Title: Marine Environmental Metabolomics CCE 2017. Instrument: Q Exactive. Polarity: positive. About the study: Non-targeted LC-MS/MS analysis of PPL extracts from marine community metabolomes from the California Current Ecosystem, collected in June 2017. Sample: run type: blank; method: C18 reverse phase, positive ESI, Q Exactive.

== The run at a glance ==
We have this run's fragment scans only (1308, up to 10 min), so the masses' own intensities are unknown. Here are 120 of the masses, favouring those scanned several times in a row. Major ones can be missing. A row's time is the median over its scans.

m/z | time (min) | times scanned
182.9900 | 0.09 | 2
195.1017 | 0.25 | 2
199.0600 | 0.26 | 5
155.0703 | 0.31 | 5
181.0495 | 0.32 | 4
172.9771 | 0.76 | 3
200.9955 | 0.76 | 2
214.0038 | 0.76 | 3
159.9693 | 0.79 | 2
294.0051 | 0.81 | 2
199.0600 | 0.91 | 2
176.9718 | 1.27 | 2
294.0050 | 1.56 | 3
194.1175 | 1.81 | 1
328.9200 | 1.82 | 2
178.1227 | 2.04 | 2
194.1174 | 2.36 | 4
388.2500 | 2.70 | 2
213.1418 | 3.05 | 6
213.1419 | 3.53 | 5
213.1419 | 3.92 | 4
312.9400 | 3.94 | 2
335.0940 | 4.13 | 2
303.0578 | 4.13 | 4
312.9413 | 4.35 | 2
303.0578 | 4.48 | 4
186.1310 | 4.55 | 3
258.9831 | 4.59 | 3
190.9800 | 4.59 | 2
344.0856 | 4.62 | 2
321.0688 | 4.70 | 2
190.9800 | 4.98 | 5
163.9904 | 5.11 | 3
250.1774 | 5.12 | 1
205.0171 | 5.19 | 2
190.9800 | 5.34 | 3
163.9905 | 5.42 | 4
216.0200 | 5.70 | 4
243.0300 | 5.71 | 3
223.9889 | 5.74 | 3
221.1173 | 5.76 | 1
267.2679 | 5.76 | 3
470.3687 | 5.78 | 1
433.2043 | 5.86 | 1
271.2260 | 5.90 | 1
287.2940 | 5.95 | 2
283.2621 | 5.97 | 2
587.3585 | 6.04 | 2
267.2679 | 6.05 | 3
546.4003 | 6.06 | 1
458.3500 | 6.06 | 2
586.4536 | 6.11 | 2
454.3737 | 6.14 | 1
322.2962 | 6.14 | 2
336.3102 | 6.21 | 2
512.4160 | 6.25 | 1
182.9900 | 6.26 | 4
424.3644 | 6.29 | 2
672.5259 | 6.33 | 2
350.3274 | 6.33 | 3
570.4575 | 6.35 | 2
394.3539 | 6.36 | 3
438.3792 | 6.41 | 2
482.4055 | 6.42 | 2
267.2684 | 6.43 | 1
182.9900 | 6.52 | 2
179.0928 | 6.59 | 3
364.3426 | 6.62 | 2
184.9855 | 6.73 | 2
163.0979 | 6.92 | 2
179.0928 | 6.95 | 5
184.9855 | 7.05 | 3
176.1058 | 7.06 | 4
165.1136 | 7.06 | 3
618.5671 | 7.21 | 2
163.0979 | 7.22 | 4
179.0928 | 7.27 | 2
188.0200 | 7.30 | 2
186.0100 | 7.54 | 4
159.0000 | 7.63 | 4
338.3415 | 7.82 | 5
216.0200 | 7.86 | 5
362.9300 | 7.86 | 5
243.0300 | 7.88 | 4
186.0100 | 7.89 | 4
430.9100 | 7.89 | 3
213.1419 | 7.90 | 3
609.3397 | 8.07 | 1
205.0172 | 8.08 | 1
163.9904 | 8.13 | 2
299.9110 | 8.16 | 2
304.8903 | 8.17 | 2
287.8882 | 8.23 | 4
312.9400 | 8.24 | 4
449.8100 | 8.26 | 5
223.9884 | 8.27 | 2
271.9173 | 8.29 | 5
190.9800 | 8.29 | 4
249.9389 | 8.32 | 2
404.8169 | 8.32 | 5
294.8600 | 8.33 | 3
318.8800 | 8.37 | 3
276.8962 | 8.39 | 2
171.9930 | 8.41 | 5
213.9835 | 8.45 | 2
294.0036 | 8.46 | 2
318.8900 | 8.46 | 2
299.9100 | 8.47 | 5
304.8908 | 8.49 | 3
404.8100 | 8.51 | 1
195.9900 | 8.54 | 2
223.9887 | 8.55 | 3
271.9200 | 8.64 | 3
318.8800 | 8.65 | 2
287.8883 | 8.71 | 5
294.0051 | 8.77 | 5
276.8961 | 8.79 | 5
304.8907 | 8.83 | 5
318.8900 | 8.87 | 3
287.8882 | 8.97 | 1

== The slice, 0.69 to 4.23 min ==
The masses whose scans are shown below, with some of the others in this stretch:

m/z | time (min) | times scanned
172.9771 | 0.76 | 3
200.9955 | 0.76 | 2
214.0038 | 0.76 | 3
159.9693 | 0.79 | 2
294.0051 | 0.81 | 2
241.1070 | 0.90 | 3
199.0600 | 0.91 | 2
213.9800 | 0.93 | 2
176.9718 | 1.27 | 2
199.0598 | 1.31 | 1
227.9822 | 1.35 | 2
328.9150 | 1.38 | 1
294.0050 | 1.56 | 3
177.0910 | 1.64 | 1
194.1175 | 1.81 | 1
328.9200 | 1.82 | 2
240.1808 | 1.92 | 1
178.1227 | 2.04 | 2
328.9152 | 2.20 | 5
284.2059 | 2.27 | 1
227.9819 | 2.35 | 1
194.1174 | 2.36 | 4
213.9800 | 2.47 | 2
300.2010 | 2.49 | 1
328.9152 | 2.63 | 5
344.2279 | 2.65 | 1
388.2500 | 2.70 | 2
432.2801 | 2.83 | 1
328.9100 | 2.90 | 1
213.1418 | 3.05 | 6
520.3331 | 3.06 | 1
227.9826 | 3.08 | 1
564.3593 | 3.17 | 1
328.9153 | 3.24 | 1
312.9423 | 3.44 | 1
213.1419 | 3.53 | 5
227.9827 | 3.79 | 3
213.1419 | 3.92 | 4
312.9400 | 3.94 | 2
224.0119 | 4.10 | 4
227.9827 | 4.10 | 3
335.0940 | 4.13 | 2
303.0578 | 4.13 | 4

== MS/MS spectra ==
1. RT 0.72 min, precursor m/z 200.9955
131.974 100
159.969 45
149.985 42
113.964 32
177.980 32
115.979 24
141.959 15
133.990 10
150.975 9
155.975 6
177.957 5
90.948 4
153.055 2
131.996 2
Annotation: Likely inorganic or metal-containing ion. (p = 0.80)

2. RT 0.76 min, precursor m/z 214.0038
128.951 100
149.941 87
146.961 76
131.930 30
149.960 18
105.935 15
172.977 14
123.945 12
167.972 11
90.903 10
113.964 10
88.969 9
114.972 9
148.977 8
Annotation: Likely inorganic or metal-containing ion. (p = 0.80)

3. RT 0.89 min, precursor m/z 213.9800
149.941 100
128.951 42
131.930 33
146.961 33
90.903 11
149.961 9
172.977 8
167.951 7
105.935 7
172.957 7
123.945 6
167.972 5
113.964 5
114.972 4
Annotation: Likely inorganic or metal-containing ion. (p = 0.80)

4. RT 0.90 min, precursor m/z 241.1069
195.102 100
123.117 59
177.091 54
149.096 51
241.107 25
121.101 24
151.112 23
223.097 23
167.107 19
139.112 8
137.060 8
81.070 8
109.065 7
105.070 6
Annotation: Ion C12H17O5+, likely [M+H]+ of C12H16O5; structure open. (p = 0.99)

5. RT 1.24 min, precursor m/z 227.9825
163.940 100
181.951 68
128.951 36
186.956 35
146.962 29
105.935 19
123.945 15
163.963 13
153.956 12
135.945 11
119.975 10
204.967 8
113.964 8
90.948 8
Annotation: Likely inorganic or metal-containing ion. (p = 0.80)

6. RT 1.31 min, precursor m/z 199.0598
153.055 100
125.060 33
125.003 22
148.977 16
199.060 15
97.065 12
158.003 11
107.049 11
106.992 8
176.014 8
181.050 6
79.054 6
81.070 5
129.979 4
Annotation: Neutral losses: CH2O2 to 153.055, C2H2O3 to 125.060. Ion C9H11O5+, likely [M+H]+ of C9H10O5; structure open. (p = 0.86)

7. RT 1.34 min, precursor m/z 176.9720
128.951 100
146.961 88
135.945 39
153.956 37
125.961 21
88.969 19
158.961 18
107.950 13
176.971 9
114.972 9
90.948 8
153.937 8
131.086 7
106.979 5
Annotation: Likely inorganic or metal-containing ion. (p = 0.80)

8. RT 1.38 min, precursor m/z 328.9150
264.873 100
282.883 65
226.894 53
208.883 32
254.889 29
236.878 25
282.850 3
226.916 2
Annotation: Likely inorganic or metal-containing ion. (p = 0.80)

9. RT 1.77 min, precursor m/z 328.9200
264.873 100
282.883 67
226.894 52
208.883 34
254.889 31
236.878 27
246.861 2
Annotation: Likely inorganic or metal-containing ion. (p = 0.80)

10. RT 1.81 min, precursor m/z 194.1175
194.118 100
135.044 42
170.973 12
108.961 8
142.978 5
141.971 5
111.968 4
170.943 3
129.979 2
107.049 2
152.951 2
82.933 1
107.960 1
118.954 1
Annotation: Assigned ions: 135.044 C8H7O2+, 107.049 C7H7O+. Ion formula C11H16NO2+; adduct and structure open. (p = 0.96).
Candidates for C11H16NO2 [M]+, with the chance of each: (4-carboxyphenyl)methyl-trimethylazanium, C[N+](C)(C)Cc1ccc(C(=O)O)cc1 49%; something else 51%

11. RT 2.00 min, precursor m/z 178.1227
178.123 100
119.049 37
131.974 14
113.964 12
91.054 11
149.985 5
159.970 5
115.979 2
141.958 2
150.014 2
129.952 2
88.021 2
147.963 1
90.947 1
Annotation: Neutral losses: C3H9N to 119.049. Ion formula C11H16NO+; adduct and structure open. This scan alone may not settle the call. (p = 0.98).
Candidates for C11H16NO [M]+, with the chance of each: trimethyl(phenacyl)azanium, C[N+](C)(C)CC(=O)c1ccccc1 46%; something else 54%

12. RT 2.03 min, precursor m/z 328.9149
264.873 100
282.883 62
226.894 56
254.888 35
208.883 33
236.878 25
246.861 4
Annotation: Likely inorganic or metal-containing ion. (p = 0.80)

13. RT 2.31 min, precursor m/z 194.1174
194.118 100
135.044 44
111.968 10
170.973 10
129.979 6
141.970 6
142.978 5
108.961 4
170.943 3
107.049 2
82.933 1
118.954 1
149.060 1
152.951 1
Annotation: Ion formula C11H16NO2+; adduct and structure open. (p = 0.96).
Candidates for C11H16NO2 [M]+, with the chance of each: (4-carboxyphenyl)methyl-trimethylazanium, C[N+](C)(C)Cc1ccc(C(=O)O)cc1 49%; something else 51%

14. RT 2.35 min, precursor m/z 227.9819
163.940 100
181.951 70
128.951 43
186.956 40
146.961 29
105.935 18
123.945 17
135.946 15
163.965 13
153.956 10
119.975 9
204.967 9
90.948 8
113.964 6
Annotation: Likely inorganic or metal-containing ion. (p = 0.80)

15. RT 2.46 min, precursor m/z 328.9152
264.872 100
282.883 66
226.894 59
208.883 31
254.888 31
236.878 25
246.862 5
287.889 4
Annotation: Likely inorganic or metal-containing ion. (p = 0.80)

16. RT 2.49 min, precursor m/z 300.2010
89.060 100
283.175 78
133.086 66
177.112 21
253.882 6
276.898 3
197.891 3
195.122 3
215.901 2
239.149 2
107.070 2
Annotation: Peaks explained: 283.175 C12H27O7+, 89.060 C4H9O2+. C12H26O7, seen as [M+NH4]+; assigned to Hexaethylene glycol, OCCOCCOCCOCCOCCOCCO. (p = 0.94).
Candidates for C12H26O7 [M+NH4]+, with the chance of each: Hexaethylene glycol, OCCOCCOCCOCCOCCOCCO 94%; something else 6%

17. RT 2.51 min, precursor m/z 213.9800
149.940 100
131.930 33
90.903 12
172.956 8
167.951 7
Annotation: Likely inorganic or metal-containing ion. (p = 0.80)

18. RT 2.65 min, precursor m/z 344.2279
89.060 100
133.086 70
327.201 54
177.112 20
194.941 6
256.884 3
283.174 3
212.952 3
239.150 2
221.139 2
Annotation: Fragment formulas: 327.201 C14H31O8+, 133.086 C6H13O3+, 89.060 C4H9O2+. C14H30O8, seen as [M+NH4]+; assigned to heptaethylene glycol, OCCOCCOCCOCCOCCOCCOCCO. (p = 0.95).
Candidates for C14H30O8 [M+NH4]+, with the chance of each: heptaethylene glycol, OCCOCCOCCOCCOCCOCCOCCO 95%; something else 5%

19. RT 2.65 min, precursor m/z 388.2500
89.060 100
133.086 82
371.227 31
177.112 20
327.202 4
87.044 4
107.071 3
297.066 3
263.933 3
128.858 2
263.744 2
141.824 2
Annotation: Ranked ion formulas (unconfirmed): C20H38NO4S+, score 0.25.

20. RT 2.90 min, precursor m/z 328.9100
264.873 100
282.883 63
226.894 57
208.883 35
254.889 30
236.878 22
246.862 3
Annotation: Likely inorganic or metal-containing ion. (p = 0.80)

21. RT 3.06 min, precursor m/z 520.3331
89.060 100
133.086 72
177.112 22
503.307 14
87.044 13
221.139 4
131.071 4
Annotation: Neutral losses: H3N (ammonia) to 503.307. Level 2: undecaethylene glycol | C22H46O12 | [M+NH4]+ | OCCOCCOCCOCCOCCOCCOCCOCCOCCOCCOCCO Isomers are not excluded.

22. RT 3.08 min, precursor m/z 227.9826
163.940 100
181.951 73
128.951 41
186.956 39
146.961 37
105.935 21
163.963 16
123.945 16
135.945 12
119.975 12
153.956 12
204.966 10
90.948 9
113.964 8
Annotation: Likely inorganic or metal-containing ion. (p = 0.80)

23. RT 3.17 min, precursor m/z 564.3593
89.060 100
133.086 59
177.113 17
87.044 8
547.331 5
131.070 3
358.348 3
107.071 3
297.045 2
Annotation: [M+NH4]+ of C24H50O13. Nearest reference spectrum dodecaethylene glycol, C(COCCOCCOCCOCCOCCOCCO)OCCOCCOCCOCCOCCO; the fit is partial, so an isomer is as likely.

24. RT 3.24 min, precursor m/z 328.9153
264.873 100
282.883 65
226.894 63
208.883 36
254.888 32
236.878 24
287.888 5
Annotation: Likely inorganic or metal-containing ion. (p = 0.80)

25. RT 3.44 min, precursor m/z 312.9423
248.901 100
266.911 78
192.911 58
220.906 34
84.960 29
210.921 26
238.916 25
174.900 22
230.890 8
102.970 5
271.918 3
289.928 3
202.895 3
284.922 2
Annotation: Likely inorganic or metal-containing ion. (p = 0.80)

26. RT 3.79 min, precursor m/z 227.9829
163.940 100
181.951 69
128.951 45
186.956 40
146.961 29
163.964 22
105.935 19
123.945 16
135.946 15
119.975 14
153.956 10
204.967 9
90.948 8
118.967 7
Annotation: Likely inorganic or metal-containing ion. (p = 0.80)

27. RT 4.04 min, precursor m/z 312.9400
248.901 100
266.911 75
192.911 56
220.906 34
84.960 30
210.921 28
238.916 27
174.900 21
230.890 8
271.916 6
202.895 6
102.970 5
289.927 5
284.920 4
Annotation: Likely inorganic or metal-containing ion. (p = 0.80)

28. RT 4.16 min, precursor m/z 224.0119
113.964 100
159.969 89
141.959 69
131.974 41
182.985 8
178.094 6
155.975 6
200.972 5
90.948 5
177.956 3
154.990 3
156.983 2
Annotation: Likely inorganic or metal-containing ion. (p = 0.80)

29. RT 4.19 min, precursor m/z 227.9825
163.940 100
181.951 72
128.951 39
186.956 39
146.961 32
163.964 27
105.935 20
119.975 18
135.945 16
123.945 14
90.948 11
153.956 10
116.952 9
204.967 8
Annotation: Likely inorganic or metal-containing ion. (p = 0.80)

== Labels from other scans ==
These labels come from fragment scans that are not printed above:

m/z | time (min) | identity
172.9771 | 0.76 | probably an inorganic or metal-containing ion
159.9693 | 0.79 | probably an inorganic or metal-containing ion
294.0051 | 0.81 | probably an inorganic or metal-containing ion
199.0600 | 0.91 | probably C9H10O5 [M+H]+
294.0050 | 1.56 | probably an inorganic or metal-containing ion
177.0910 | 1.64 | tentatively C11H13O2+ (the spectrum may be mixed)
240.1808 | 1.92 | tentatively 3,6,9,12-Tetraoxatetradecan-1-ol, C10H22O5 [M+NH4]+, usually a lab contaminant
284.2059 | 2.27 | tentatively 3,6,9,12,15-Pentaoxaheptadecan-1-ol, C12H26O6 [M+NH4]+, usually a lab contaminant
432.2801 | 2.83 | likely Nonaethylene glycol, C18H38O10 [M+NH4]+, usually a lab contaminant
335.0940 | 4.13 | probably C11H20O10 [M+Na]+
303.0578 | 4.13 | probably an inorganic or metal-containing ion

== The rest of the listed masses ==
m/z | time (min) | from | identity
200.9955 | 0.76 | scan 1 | probably an inorganic or metal-containing ion
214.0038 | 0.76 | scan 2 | probably an inorganic or metal-containing ion
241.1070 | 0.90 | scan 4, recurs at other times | probably C12H16O5 [M+H]+ (perhaps background, or a peak's tail)
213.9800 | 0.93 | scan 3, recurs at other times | probably an inorganic or metal-containing ion (perhaps background, or a peak's tail)
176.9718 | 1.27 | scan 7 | probably an inorganic or metal-containing ion
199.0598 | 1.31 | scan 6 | probably C9H10O5 [M+H]+
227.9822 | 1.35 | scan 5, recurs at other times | probably an inorganic or metal-containing ion (perhaps background, or a peak's tail)
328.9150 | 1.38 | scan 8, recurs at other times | probably an inorganic or metal-containing ion (perhaps background, or a peak's tail)
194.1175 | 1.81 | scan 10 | C11H16NO2+
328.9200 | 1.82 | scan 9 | probably an inorganic or metal-containing ion
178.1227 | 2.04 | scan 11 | probably C11H16NO+
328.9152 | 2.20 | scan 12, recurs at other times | probably an inorganic or metal-containing ion (perhaps background, or a peak's tail)
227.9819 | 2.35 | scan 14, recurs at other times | probably an inorganic or metal-containing ion (perhaps background, or a peak's tail)
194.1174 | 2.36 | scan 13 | C11H16NO2+
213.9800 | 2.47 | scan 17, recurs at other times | probably an inorganic or metal-containing ion (perhaps background, or a peak's tail)
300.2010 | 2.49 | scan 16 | Hexaethylene glycol, C12H26O7 [M+NH4]+, usually a lab contaminant
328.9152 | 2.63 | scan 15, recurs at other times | probably an inorganic or metal-containing ion (perhaps background, or a peak's tail)
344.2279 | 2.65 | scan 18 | heptaethylene glycol, C14H30O8 [M+NH4]+, usually a lab contaminant
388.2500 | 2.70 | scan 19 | no label
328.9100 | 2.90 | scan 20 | probably an inorganic or metal-containing ion
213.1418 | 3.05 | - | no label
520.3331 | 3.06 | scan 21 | putatively undecaethylene glycol, C22H46O12 [M+NH4]+, usually a lab contaminant
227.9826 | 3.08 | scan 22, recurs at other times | probably an inorganic or metal-containing ion (perhaps background, or a peak's tail)
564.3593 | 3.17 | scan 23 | tentatively dodecaethylene glycol or an isomer, C24H50O13 [M+NH4]+, usually a lab contaminant
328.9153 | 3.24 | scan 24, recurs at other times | probably an inorganic or metal-containing ion (perhaps background, or a peak's tail)
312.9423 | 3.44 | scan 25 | probably an inorganic or metal-containing ion
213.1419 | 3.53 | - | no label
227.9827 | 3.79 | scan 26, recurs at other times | probably an inorganic or metal-containing ion (perhaps background, or a peak's tail)
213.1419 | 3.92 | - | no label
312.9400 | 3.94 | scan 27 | probably an inorganic or metal-containing ion
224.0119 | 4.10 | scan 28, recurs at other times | probably an inorganic or metal-containing ion (perhaps background, or a peak's tail)
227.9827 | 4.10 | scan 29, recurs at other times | probably an inorganic or metal-containing ion (perhaps background, or a peak's tail)